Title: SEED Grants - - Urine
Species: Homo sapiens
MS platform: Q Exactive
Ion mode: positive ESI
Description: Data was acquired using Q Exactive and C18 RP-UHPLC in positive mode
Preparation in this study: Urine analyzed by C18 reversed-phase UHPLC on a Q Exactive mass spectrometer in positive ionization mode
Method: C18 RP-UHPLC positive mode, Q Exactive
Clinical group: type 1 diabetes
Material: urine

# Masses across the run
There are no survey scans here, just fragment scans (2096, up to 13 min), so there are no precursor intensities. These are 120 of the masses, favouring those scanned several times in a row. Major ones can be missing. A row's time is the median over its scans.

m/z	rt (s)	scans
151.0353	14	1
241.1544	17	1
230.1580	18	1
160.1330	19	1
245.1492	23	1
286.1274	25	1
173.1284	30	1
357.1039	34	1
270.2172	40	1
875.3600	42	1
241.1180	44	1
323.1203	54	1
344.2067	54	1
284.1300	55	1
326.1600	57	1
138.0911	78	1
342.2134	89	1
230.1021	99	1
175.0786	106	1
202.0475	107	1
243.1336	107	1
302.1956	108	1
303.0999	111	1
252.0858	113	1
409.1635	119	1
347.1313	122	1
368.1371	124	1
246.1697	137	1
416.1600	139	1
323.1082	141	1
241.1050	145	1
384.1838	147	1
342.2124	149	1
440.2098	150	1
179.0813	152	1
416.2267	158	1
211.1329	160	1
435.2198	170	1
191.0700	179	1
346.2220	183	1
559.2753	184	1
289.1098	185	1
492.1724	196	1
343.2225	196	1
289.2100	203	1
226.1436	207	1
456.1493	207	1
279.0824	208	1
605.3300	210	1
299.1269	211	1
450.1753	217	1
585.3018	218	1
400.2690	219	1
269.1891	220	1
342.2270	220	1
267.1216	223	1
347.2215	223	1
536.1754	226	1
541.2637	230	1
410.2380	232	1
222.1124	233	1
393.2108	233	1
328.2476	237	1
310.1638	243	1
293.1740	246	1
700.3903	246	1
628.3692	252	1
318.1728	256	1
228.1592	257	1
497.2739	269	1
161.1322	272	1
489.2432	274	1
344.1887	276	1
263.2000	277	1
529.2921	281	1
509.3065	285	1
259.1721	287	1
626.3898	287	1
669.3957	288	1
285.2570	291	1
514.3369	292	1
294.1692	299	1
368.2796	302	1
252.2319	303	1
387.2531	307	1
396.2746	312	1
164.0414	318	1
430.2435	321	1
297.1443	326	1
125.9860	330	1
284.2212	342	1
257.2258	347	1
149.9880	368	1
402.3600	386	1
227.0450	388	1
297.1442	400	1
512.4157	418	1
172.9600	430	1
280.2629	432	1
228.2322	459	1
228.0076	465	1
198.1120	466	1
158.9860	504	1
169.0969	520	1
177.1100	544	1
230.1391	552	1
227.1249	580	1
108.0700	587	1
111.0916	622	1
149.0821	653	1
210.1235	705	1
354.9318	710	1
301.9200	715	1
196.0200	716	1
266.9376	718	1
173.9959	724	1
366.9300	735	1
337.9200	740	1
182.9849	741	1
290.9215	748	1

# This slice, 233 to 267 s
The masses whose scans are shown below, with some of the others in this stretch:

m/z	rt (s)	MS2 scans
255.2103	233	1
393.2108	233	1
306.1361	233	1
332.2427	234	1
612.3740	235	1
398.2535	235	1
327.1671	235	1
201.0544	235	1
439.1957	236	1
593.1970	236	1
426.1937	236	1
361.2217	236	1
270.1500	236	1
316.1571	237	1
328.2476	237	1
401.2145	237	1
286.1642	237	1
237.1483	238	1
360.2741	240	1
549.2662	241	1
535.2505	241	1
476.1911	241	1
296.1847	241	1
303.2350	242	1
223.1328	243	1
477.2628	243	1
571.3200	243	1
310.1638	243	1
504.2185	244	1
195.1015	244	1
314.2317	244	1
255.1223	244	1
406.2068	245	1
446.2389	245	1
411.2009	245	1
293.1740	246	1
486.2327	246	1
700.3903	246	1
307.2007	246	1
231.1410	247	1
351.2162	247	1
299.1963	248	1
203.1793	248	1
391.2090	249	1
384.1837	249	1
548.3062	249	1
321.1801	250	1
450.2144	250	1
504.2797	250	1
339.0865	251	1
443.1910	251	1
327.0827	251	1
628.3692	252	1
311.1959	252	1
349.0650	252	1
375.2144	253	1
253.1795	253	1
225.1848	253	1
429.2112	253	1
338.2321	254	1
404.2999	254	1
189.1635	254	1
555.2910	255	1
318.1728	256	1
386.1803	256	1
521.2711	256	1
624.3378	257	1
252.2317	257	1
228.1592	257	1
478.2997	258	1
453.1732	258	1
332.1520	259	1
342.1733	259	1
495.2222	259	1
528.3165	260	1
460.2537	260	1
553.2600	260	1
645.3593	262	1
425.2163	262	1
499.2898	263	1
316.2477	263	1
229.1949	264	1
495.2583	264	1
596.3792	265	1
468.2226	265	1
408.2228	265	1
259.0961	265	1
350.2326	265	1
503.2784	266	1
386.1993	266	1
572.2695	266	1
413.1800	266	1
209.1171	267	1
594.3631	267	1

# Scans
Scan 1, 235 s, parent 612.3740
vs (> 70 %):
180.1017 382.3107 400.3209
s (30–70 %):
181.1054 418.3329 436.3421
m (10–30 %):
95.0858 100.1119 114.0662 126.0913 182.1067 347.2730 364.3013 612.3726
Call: Likely formula C32H53NO10 ([M+H]+, ion C32H54NO10+). Confidence 0.87.
Peak assignments:
612.3726 precursor
436.3421 C26H46NO4+ loss of C6H8O6
418.3329 C26H44NO3+ loss of C6H10O7
400.3209 C26H42NO2+
382.3107 C26H40NO+
180.1017 C10H14NO2+
126.0913 C7H12NO+
100.1119 C6H14N+
95.0858 C7H11+

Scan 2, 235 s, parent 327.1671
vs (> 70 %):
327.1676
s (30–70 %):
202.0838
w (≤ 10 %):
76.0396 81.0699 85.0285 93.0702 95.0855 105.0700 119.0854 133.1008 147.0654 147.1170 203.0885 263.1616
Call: Best ion formula, uncertain: C17H24N2NaO3+. Confidence 0.59.
Peak assignments:
327.1676 precursor
202.0838 C10H13NNaO2+ loss of C7H11NO
147.1170 C11H15+ loss of C6H9N2NaO3
133.1008 C10H13+ loss of C7H11N2NaO3
119.0854 C9H11+
105.0700 C8H9+
95.0855 C7H11+
93.0702 C7H9+
85.0285 C4H5O2+
81.0699 C6H9+
76.0396 C2H6NO2+

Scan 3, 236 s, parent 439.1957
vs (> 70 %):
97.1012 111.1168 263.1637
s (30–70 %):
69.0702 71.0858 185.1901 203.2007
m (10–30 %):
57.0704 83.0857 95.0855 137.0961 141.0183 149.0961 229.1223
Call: Best ion formula, uncertain: C20H32NaO9+. This scan alone may not settle the call. Confidence 0.69.
Peak assignments:
263.1637 C16H23O3+ loss of C4H9NaO6
229.1223 C15H17O2+
203.2007 C12H27O2+
185.1901 C12H25O+
149.0961 C10H13O+
141.0183 C6H5O4+
137.0961 C9H13O+
111.1168 C8H15+
97.1012 C7H13+
95.0855 C7H11+
83.0857 C6H11+
71.0858 C5H11+
69.0702 C5H9+
57.0704 C4H9+

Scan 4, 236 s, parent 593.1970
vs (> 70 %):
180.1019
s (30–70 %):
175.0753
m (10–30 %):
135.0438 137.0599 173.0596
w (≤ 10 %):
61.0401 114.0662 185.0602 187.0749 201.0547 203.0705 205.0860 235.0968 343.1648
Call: Candidate ion formulas, none certain: C27H33N2O13+ 0.29. Low-mass fragments fit 114.0662 C4H8N3O+.

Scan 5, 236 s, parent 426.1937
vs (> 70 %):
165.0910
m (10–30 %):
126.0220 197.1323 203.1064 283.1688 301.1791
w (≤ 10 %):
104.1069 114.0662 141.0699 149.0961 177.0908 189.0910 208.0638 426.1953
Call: Likely formula C21H31NO6S ([M+H]+, ion C21H32NO6S+). Confidence 0.81.
Peak assignments:
426.1953 precursor
301.1791 C19H25O3+ loss of C2H7NO3S
283.1688 C19H23O2+
208.0638 C7H14NO4S+
203.1064 C13H15O2+
197.1323 C15H17+
189.0910 C12H13O2+
177.0908 C11H13O2+
165.0910 C10H13O2+
149.0961 C10H13O+
141.0699 C11H9+
126.0220 C2H8NO3S+
104.1069 C5H14NO+

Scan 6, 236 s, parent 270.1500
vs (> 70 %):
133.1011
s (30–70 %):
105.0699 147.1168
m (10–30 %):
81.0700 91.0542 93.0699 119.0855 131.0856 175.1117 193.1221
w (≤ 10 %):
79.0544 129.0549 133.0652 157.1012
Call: Best ion formula, uncertain: C17H20NO2+. This ion alone may not settle the call. Confidence 0.65.
Peak assignments:
193.1221 C12H17O2+ loss of C5H3N
175.1117 C12H15O+ loss of C5H5NO
157.1012 C12H13+ loss of C5H7NO2
147.1168 C11H15+ loss of C6H5NO2
133.1011 C10H13+ loss of C7H7NO2
133.0652 C9H9O+ loss of C8H11NO
131.0856 C10H11+ loss of C7H9NO2
119.0855 C9H11+ loss of C8H9NO2
105.0699 C8H9+ loss of C9H11NO2
93.0699 C7H9+ loss of C10H11NO2
91.0542 C7H7+ loss of C10H13NO2
81.0700 C6H9+ loss of C11H11NO2
79.0544 C6H7+ loss of C11H13NO2

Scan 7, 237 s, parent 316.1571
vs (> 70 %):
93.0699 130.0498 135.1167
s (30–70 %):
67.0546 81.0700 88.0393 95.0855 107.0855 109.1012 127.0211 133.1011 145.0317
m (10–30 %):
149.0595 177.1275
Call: Best ion formula, uncertain: C15H26NO4S+. This spectrum alone may not be enough to confirm it. Confidence 0.59.
Peak assignments:
177.1275 C12H17O+ loss of C3H9NO3S
149.0595 C9H9O2+
145.0317 C6H9O2S+ loss of C9H17NO2
135.1167 C10H15+ loss of C5H11NO4S
133.1011 C10H13+ loss of C5H13NO4S
130.0498 C5H8NO3+ loss of C10H18OS
127.0211 C6H7OS+ loss of C9H19NO3
109.1012 C8H13+
107.0855 C8H11+
95.0855 C7H11+
93.0699 C7H9+
88.0393 C3H6NO2+
81.0700 C6H9+
67.0546 C5H7+

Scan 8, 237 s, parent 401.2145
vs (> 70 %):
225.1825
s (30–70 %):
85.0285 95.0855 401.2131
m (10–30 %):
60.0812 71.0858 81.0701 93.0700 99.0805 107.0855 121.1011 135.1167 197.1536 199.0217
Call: Likely formula C18H34O8 ([M+Na]+, ion C18H34NaO8+). This ion alone may not settle the call. Confidence 0.88.
Peak assignments:
401.2131 precursor
225.1825 C12H26NaO2+ loss of C6H8O6
199.0217 C6H8NaO6+
197.1536 C12H21O2+
135.1167 C10H15+
121.1011 C9H13+
107.0855 C8H11+
99.0805 C6H11O+
95.0855 C7H11+
93.0700 C7H9+
85.0285 C4H5O2+
81.0701 C6H9+
71.0858 C5H11+

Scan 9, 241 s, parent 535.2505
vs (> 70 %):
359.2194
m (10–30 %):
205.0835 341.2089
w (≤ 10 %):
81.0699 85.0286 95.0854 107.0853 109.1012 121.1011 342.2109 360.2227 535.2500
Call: Likely formula C26H40O10 ([M+Na]+, ion C26H40NaO10+). Confidence 0.99.
Peak assignments:
535.2500 precursor
359.2194 C20H32NaO4+ loss of C6H8O6
341.2089 C20H30NaO3+ loss of C6H10O7
205.0835 C10H14NaO3+

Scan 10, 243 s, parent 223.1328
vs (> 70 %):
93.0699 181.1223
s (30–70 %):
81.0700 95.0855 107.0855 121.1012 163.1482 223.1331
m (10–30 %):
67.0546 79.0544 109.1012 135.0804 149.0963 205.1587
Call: Composition C13H19O3+; not identified further. Confidence 1.00.
Peak assignments:
223.1331 precursor
181.1223 C11H17O2+ loss of C2H2O
149.0963 C10H13O+ loss of C3H6O2
135.0804 C9H11O+ loss of C4H8O2
121.1012 C9H13+ loss of C4H6O3
109.1012 C8H13+ loss of C5H6O3
107.0855 C8H11+ loss of C5H8O3
95.0855 C7H11+ loss of C6H8O3
93.0699 C7H9+ loss of C6H10O3
81.0700 C6H9+ loss of C7H10O3
79.0544 C6H7+ loss of C7H12O3
67.0546 C5H7+ loss of C8H12O3

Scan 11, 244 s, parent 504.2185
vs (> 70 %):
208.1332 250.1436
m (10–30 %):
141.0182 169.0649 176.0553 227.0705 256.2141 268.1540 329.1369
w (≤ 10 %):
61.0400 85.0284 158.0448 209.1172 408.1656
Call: Candidate ion formulas, none certain: C21H34N3O11+ 0.18. Low-mass fragments fit 158.0448 C6H8NO4+, 85.0284 C4H5O2+.

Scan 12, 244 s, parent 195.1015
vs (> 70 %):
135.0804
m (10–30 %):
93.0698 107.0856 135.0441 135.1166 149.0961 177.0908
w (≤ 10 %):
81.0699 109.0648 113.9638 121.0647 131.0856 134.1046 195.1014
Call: Composition C11H15O3+; not identified further. Confidence 1.00.
Peak assignments:
195.1014 precursor
177.0908 C11H13O2+ loss of H2O
149.0961 C10H13O+ loss of CH2O2
135.0804 C9H11O+ loss of C2H4O2
135.0441 C8H7O2+ loss of C3H8O
131.0856 C10H11+ loss of CH2O2 + H2O
121.0647 C8H9O+ loss of C3H6O2
109.0648 C7H9O+ loss of C4H6O2
107.0856 C8H11+ loss of C3H4O3
93.0698 C7H9+ loss of C4H6O3
81.0699 C6H9+ loss of C5H6O3

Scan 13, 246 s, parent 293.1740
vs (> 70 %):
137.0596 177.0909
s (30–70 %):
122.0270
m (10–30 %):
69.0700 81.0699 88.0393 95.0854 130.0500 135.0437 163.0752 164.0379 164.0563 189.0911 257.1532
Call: Likely formula C17H24O4 ([M+H]+, ion C17H25O4+). Confidence 0.90.
Peak assignments:
257.1532 C17H21O2+ loss of 2 H2O
189.0911 C12H13O2+ loss of C5H12O2
177.0909 C11H13O2+ loss of C6H12O2
163.0752 C10H11O2+ loss of C7H14O2
137.0596 C8H9O2+ loss of C9H16O2
135.0437 C8H7O2+ loss of C9H18O2
95.0854 C7H11+ loss of C10H14O4
81.0699 C6H9+
69.0700 C5H9+
Possible structures for C17H24O4 [M+H]+ (probability):
0.22 Cc1cc(O)cc2c1OC(C)(CCCC(C)C(=O)O)CC2
0.09 Cc1cc(O)cc2c1OC(C)(CCC=C(CO)CO)CC2
0.69 none of these

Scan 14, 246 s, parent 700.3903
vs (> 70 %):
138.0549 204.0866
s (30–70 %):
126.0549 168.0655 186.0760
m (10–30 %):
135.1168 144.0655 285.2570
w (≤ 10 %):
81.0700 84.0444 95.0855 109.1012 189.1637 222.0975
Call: Composition C35H58NO13+; not identified further. Confidence 0.92.
Peak assignments:
285.2570 C21H33+
222.0975 C8H16NO6+
204.0866 C8H14NO5+
189.1637 C14H21+
186.0760 C8H12NO4+
168.0655 C8H10NO3+
144.0655 C6H10NO3+
138.0549 C7H8NO2+
135.1168 C10H15+
126.0549 C6H8NO2+
109.1012 C8H13+
95.0855 C7H11+
84.0444 C4H6NO+
81.0700 C6H9+

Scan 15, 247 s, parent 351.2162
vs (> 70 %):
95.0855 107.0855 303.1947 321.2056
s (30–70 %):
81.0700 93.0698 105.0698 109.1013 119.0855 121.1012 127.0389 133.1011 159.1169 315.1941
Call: Composition C20H31O5+; not identified further. Confidence 1.00.
Peak assignments:
321.2056 C19H29O4+ loss of CH2O
315.1941 C20H27O3+ loss of 2 H2O
303.1947 C19H27O3+ loss of CH4O2
159.1169 C12H15+ loss of C8H16O5
133.1011 C10H13+
127.0389 C6H7O3+
121.1012 C9H13+
119.0855 C9H11+
109.1013 C8H13+
107.0855 C8H11+
105.0698 C8H9+
95.0855 C7H11+
93.0698 C7H9+
81.0700 C6H9+

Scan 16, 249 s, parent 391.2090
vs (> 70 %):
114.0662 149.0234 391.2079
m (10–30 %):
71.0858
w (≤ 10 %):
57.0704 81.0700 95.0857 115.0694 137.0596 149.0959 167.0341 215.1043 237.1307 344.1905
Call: Likely formula C20H32O6 ([M+Na]+, ion C20H32NaO6+). Confidence 0.90.
Peak assignments:
391.2079 precursor
215.1043 C12H16NaO2+ loss of C8H16O4
167.0341 C8H7O4+
149.0959 C10H13O+
149.0234 C8H5O3+
137.0596 C8H9O2+
95.0857 C7H11+
81.0700 C6H9+
71.0858 C5H11+
57.0704 C4H9+

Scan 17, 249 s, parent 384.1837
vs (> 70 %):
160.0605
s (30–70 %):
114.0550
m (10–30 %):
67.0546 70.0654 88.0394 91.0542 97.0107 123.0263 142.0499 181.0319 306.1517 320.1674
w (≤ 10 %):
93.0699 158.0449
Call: Best formula C19H29NO5S as [M+H]+; not identified further.
Peak assignments:
320.1674 C18H26NO2S+ loss of CH2O2 + H2O
306.1517 C17H24NO2S+ loss of C2H6O3
181.0319 C9H9O2S+
160.0605 C6H10NO4+
158.0449 C6H8NO4+
142.0499 C6H8NO3+
123.0263 C7H7S+
114.0550 C5H8NO2+
97.0107 C5H5S+
93.0699 C7H9+
91.0542 C7H7+
88.0394 C3H6NO2+
70.0654 C4H8N+
67.0546 C5H7+

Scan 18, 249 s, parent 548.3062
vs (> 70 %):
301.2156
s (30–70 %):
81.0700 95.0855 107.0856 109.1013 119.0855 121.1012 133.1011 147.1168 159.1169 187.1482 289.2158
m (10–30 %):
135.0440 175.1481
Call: Likely formula C26H42O11 ([M+NH4]+, ion C26H46NO11+). Confidence 0.98.
Peak assignments:
301.2156 C20H29O2+
289.2158 C19H29O2+
187.1482 C14H19+
175.1481 C13H19+
159.1169 C12H15+
147.1168 C11H15+
135.0440 C8H7O2+
133.1011 C10H13+
121.1012 C9H13+
119.0855 C9H11+
109.1013 C8H13+
107.0856 C8H11+
95.0855 C7H11+
81.0700 C6H9+

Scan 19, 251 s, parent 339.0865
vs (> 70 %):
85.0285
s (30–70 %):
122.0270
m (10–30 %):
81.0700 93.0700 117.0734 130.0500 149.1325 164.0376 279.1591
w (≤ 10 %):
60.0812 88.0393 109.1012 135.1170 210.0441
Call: Low-mass fragments fit 135.1170 C10H15+, 130.0500 C5H8NO3+, 109.1012 C8H13+, 93.0700 C7H9+, 88.0393 C3H6NO2+, 85.0285 C4H5O2+, 81.0700 C6H9+, 60.0812 C3H10N+. Possible markers: 85.0285 (the acylcarnitine marker).

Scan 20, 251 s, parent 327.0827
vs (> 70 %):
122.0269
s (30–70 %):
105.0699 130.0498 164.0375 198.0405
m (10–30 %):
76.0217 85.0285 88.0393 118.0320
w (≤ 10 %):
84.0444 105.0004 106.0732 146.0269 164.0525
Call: [M+H]+ of C14H18N2O3S2; best candidate, uncertain: CC(=O)NC(CSC(=S)NCCc1ccccc1)C(=O)O. Confidence 0.66.
Peak assignments:
198.0405 C9H12NS2+ loss of C5H7NO3
164.0525 C9H10NS+ loss of C5H9NO3S
164.0375 C5H10NO3S+ loss of C9H9NS
146.0269 C5H8NO2S+ loss of C9H11NOS
130.0498 C5H8NO3+ loss of C9H11NS2
122.0269 C3H8NO2S+
118.0320 C4H8NOS+
105.0699 C8H9+
88.0393 C3H6NO2+
85.0285 C4H5O2+
84.0444 C4H6NO+
76.0217 C2H6NS+
Possible structures for C14H18N2O3S2 [M+H]+ (probability):
0.66 CC(=O)NC(CSC(=S)NCCc1ccccc1)C(=O)O
0.34 none of these

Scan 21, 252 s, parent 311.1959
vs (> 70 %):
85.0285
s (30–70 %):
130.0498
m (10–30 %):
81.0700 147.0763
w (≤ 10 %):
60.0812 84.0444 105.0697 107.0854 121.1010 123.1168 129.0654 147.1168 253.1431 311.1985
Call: Likely formula C16H26N2O4 ([M+H]+, ion C16H27N2O4+). Confidence 0.84.
Peak assignments:
311.1985 precursor
253.1431 C14H21O4+ loss of C2H6N2
147.1168 C11H15+ loss of C5H12N2O4
147.0763 C5H11N2O3+ loss of C11H16O
130.0498 C5H8NO3+ loss of C11H19NO
129.0654 C5H9N2O2+ loss of C11H18O2
123.1168 C9H15+ loss of C7H12N2O4
121.1010 C9H13+ loss of C7H14N2O4
107.0854 C8H11+
105.0697 C8H9+
85.0285 C4H5O2+
84.0444 C4H6NO+
81.0700 C6H9+
60.0812 C3H10N+

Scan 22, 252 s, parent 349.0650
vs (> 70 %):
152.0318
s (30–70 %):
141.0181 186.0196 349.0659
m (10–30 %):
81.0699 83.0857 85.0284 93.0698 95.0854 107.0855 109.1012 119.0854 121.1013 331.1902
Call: Comes out with scan 20, and the two masses fit one molecule, C14H18N2O3S2, as [M+H]+ there and [M+Na]+ here. [M+Na]+ of C14H18N2O3S2; best candidate, uncertain: CC(=O)NC(CSC(=S)NCCc1ccccc1)C(=O)O. Confidence 0.59. Class: Carboxylic acids and derivatives. This ion alone may not settle the call.
Peak assignments:
349.0659 precursor
186.0196 C5H9NNaO3S+ loss of C9H9NS
152.0318 C5H7NNaO3+ loss of C9H11NS2
141.0181 C7H4NNaO+•
121.1013 C9H13+
119.0854 C9H11+
109.1012 C8H13+
107.0855 C8H11+
95.0854 C7H11+
93.0698 C7H9+
85.0284 C4H5O2+
83.0857 C6H11+
81.0699 C6H9+

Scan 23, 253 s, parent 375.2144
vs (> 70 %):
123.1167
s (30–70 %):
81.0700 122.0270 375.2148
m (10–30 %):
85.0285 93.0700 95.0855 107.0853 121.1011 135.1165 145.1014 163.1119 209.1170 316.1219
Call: Likely formula C20H32O5 ([M+Na]+, ion C20H32NaO5+). Confidence 0.95.
Peak assignments:
375.2148 precursor
209.1170 C12H17O3+ loss of C8H15NaO2
163.1119 C11H15O+
145.1014 C11H13+
135.1165 C10H15+
123.1167 C9H15+
121.1011 C9H13+
107.0853 C8H11+
95.0855 C7H11+
93.0700 C7H9+
85.0285 C4H5O2+
81.0700 C6H9+

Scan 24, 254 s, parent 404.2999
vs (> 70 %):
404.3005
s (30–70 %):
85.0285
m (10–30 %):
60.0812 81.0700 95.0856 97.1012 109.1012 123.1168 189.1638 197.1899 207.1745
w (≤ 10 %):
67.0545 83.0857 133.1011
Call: CAR 14:0;O2, C21H41NO6, [M+H]+; acylcarnitine by its class-specific fragments. The places of the oxygens and of any double bond are not determined.
Peak assignments:
404.3005 precursor
207.1745 C14H23O+
197.1899 C13H25O+
189.1638 C14H21+
133.1011 C10H13+
123.1168 C9H15+
109.1012 C8H13+
97.1012 C7H13+
95.0856 C7H11+
85.0285 C4H5O2+
83.0857 C6H11+
81.0700 C6H9+
67.0545 C5H7+
60.0812 C3H10N+

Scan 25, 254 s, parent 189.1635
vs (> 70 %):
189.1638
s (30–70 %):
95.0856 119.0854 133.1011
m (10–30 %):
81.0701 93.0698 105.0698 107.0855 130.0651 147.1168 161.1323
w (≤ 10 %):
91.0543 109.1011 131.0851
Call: Composition C14H21+; not identified further. Confidence 1.00.
Peak assignments:
189.1638 precursor
161.1323 C12H17+ loss of C2H4
147.1168 C11H15+ loss of C3H6
133.1011 C10H13+ loss of C4H8
131.0851 C10H11+ loss of C4H10
119.0854 C9H11+ loss of C5H10
109.1011 C8H13+ loss of C6H8
107.0855 C8H11+ loss of C6H10
105.0698 C8H9+ loss of C6H12
95.0856 C7H11+ loss of C7H10
93.0698 C7H9+ loss of C7H12
91.0543 C7H7+ loss of C7H14
81.0701 C6H9+ loss of C8H12

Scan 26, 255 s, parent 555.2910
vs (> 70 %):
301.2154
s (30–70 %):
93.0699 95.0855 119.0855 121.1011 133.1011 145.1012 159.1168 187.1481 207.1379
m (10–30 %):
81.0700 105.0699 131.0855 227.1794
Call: Candidate ion formulas, none certain: C27H43N2O10+ 0.44; C25H48O11P+ 0.13. Low-mass fragments fit 159.1168 C12H15+, 145.1012 C11H13+, 133.1011 C10H13+, 131.0855 C10H11+, 121.1011 C9H13+, 119.0855 C9H11+, 105.0699 C8H9+, 95.0855 C7H11+, 93.0699 C7H9+, 81.0700 C6H9+.

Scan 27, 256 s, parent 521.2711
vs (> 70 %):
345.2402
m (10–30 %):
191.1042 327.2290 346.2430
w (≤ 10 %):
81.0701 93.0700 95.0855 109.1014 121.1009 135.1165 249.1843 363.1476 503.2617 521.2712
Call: Likely formula C26H42O9 ([M+Na]+, ion C26H42NaO9+). Confidence 0.92.
Peak assignments:
521.2712 precursor
345.2402 C20H34NaO3+ loss of C6H8O6
327.2290 C20H32NaO2+ loss of C6H10O7
191.1042 C10H16NaO2+
95.0855 C7H11+
81.0701 C6H9+

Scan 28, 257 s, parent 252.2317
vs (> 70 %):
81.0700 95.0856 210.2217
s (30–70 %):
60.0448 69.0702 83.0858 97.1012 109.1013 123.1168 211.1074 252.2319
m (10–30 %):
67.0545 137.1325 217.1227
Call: Likely formula C16H29NO ([M+H]+, ion C16H30NO+). Confidence 0.82.
Peak assignments:
252.2319 precursor
210.2217 C14H28N+ loss of C2H2O
137.1325 C10H17+ loss of C6H13NO
123.1168 C9H15+ loss of C7H15NO
109.1013 C8H13+ loss of C8H17NO
97.1012 C7H13+ loss of C9H17NO
95.0856 C7H11+ loss of C9H19NO
83.0858 C6H11+ loss of C10H19NO
81.0700 C6H9+ loss of C10H21NO
69.0702 C5H9+ loss of C11H21NO
67.0545 C5H7+ loss of C11H23NO
60.0448 C2H6NO+ loss of C14H24

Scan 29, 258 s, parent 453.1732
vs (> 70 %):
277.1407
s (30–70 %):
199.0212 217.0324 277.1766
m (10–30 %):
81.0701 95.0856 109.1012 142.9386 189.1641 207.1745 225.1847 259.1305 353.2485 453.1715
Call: Likely formula C20H30O10 ([M+Na]+, ion C20H30NaO10+). Confidence 0.91.
Peak assignments:
453.1715 precursor
277.1766 C15H26NaO3+ loss of C5H4O7
277.1407 C14H22NaO4+ loss of C6H8O6
259.1305 C14H20NaO3+ loss of C6H10O7
225.1847 C14H25O2+
217.0324 C6H10NaO7+
207.1745 C14H23O+
199.0212 C6H8NaO6+
189.1641 C14H21+
109.1012 C8H13+
95.0856 C7H11+
81.0701 C6H9+

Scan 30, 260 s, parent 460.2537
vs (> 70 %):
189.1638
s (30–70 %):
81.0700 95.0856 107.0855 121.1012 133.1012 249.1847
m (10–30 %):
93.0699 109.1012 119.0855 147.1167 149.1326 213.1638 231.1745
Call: Likely formula C22H34O9 ([M+NH4]+, ion C22H38NO9+). Confidence 0.99.
Peak assignments:
249.1847 C16H25O2+
231.1745 C16H23O+
213.1638 C16H21+
189.1638 C14H21+
149.1326 C11H17+
147.1167 C11H15+
133.1012 C10H13+
121.1012 C9H13+
119.0855 C9H11+
109.1012 C8H13+
107.0855 C8H11+
95.0856 C7H11+
93.0699 C7H9+
81.0700 C6H9+

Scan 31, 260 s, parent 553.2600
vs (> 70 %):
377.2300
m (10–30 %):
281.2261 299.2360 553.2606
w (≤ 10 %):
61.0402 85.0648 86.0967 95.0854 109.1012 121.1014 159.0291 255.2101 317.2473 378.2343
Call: Likely formula C26H42O11 ([M+Na]+, ion C26H42NaO11+). Confidence 0.89.
Peak assignments:
553.2606 precursor
377.2300 C20H34NaO5+ loss of C6H8O6
299.2360 C21H31O+
281.2261 C21H29+

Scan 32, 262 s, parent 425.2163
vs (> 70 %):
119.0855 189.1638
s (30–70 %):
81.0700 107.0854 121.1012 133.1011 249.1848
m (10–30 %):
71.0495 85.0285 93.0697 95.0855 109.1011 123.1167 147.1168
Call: Comes out with scan 30, and the two masses fit one molecule, C22H34O9, as [M+NH4]+ there and [M+H-H2O]+ here. That would make the ion C22H33O8+.
Peak assignments:
249.1848 C16H25O2+ loss of C6H8O6
189.1638 C14H21+
147.1168 C11H15+
133.1011 C10H13+
123.1167 C9H15+
121.1012 C9H13+
119.0855 C9H11+
109.1011 C8H13+
107.0854 C8H11+
95.0855 C7H11+
93.0697 C7H9+
85.0285 C4H5O2+
81.0700 C6H9+
71.0495 C4H7O+

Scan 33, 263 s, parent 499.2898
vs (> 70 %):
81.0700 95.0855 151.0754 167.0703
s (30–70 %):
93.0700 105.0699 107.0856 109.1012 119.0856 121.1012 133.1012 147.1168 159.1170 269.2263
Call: Likely formula C26H42O9 ([M+H]+, ion C26H43O9+). Confidence 0.78.
Peak assignments:
269.2263 C20H29+
167.0703 C9H11O3+
159.1170 C12H15+
151.0754 C9H11O2+
147.1168 C11H15+
133.1012 C10H13+
121.1012 C9H13+
119.0856 C9H11+
109.1012 C8H13+
107.0856 C8H11+
105.0699 C8H9+
95.0855 C7H11+
93.0700 C7H9+
81.0700 C6H9+

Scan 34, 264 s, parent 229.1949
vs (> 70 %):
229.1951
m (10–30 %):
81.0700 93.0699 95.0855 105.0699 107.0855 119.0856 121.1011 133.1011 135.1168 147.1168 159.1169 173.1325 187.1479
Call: Losses from the precursor: C3H6 to 187.1479, C4H8 to 173.1325. Low-mass fragments fit 173.1325 C13H17+, 159.1169 C12H15+, 147.1168 C11H15+, 135.1168 C10H15+, 133.1011 C10H13+, 121.1011 C9H13+, 119.0856 C9H11+, 107.0855 C8H11+, 105.0699 C8H9+, 95.0855 C7H11+, 93.0699 C7H9+, 81.0700 C6H9+.

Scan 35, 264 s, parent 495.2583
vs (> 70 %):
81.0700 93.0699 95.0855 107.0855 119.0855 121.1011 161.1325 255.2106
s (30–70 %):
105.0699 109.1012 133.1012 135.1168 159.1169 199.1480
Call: Composition C26H39O9+; not identified further. Confidence 0.93.
Peak assignments:
255.2106 C19H27+
199.1480 C15H19+
161.1325 C12H17+
159.1169 C12H15+
135.1168 C10H15+
133.1012 C10H13+
121.1011 C9H13+
119.0855 C9H11+
109.1012 C8H13+
107.0855 C8H11+
105.0699 C8H9+
95.0855 C7H11+
93.0699 C7H9+
81.0700 C6H9+

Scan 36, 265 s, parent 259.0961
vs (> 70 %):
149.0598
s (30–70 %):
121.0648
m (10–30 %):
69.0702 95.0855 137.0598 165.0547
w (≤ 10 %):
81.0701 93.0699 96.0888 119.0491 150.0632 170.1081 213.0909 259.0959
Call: Composition C15H15O4+; not identified further. Confidence 1.00.
Peak assignments:
259.0959 precursor
213.0909 C14H13O2+ loss of CH2O2
165.0547 C9H9O3+ loss of C6H6O
149.0598 C9H9O2+ loss of C6H6O2
137.0598 C8H9O2+ loss of C7H6O2
121.0648 C8H9O+ loss of C7H6O3
95.0855 C7H11+ loss of C8H4O4
93.0699 C7H9+ loss of C8H6O4
81.0701 C6H9+ loss of C9H6O4
69.0702 C5H9+ loss of C10H6O4

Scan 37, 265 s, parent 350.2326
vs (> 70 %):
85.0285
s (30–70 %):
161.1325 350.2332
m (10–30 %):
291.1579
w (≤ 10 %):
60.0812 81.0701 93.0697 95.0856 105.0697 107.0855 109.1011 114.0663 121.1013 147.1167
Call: Composition C20H32NO4+; not identified further. Confidence 1.00.
Peak assignments:
350.2332 precursor
291.1579 C17H23O4+ loss of C3H9N
161.1325 C12H17+ loss of C8H15NO4
109.1011 C8H13+
95.0856 C7H11+
85.0285 C4H5O2+
60.0812 C3H10N+

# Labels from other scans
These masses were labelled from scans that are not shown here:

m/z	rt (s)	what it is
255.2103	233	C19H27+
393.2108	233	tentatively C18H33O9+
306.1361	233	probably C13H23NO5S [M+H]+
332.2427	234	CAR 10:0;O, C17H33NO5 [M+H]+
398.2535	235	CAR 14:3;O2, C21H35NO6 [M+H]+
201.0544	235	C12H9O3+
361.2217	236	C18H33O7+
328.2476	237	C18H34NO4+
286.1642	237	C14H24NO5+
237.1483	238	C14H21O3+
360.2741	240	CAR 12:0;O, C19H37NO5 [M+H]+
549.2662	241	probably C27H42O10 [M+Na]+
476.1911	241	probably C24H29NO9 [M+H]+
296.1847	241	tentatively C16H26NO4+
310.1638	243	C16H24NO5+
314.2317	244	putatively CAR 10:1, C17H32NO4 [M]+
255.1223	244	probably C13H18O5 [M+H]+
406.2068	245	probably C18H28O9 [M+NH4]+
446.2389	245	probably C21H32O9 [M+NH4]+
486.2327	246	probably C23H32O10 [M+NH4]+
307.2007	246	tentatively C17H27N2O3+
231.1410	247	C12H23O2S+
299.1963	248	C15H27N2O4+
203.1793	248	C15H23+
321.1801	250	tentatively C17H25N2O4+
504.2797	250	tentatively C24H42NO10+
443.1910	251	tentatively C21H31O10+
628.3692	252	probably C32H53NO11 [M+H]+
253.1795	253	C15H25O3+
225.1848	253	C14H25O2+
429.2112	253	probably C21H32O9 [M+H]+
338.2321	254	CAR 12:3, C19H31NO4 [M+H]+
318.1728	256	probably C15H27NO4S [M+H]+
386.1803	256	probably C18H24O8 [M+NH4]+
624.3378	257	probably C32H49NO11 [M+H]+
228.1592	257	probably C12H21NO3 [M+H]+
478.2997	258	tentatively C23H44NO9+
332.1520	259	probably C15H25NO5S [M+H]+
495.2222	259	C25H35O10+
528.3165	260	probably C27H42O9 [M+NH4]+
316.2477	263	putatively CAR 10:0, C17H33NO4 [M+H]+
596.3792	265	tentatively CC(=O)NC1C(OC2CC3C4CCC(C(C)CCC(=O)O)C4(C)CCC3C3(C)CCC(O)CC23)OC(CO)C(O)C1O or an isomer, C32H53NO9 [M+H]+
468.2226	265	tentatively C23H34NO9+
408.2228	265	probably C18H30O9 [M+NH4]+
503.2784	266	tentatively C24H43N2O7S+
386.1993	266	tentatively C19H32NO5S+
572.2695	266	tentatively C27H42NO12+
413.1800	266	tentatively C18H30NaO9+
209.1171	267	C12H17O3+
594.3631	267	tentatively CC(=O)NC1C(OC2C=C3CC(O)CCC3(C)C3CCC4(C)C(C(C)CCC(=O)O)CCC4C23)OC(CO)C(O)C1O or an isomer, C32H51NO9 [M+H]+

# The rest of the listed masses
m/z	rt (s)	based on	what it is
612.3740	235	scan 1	probably C32H53NO10 [M+H]+
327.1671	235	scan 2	tentatively C17H24N2NaO3+
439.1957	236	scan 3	tentatively C20H32NaO9+
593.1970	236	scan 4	unknown
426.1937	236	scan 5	probably C21H31NO6S [M+H]+
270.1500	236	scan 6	tentatively C17H20NO2+
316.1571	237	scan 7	tentatively C15H26NO4S+
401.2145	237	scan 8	probably C18H34O8 [M+Na]+
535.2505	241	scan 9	probably C26H40O10 [M+Na]+
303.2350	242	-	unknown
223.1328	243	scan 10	C13H19O3+
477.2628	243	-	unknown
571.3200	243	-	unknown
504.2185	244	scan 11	unknown
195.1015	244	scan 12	C11H15O3+
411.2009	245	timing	probably [M+H-H2O]+ of the molecule that gives 446.2389 (C21H32O9)
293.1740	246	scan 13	probably C17H24O4 [M+H]+
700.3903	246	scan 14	C35H58NO13+
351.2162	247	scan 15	C20H31O5+
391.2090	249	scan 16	probably C20H32O6 [M+Na]+
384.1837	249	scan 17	probably C19H29NO5S [M+H]+
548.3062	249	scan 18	probably C26H42O11 [M+NH4]+
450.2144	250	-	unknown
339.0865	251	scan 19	unknown
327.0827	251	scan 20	tentatively CC(=O)NC(CSC(=S)NCCc1ccccc1)C(=O)O, C14H18N2O3S2 [M+H]+
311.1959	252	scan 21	probably C16H26N2O4 [M+H]+
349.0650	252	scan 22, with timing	probably [M+Na]+ of the molecule that gives 327.0827 (tentatively CC(=O)NC(CSC(=S)NCCc1ccccc1)C(=O)O)
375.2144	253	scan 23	probably C20H32O5 [M+Na]+
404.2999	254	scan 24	CAR 14:0;O2, C21H41NO6 [M+H]+
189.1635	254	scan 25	C14H21+
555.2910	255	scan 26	unknown
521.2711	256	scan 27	probably C26H42O9 [M+Na]+
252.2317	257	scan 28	probably C16H29NO [M+H]+
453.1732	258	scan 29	probably C20H30O10 [M+Na]+
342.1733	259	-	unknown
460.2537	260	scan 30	probably C22H34O9 [M+NH4]+
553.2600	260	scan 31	probably C26H42O11 [M+Na]+
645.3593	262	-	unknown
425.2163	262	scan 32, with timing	probably [M+H-H2O]+ of the molecule that gives 460.2537 (C22H34O9)
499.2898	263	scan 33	probably C26H42O9 [M+H]+
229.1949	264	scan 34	unknown
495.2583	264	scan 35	C26H39O9+
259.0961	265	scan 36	C15H15O4+
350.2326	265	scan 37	C20H32NO4+

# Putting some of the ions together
- At 245 s, 2 masses probably come from one molecule, C21H32O9: 446.2389 [M+NH4]+ and 411.2009 [M+H-H2O]+.
- At 251 s, 2 masses probably come from one molecule, tentatively CC(=O)NC(CSC(=S)NCCc1ccccc1)C(=O)O (C14H18N2O3S2): 327.0827 [M+H]+ and 349.0650 [M+Na]+.
- At 260 s, 2 masses probably come from one molecule, C22H34O9: 460.2537 [M+NH4]+ and 425.2163 [M+H-H2O]+.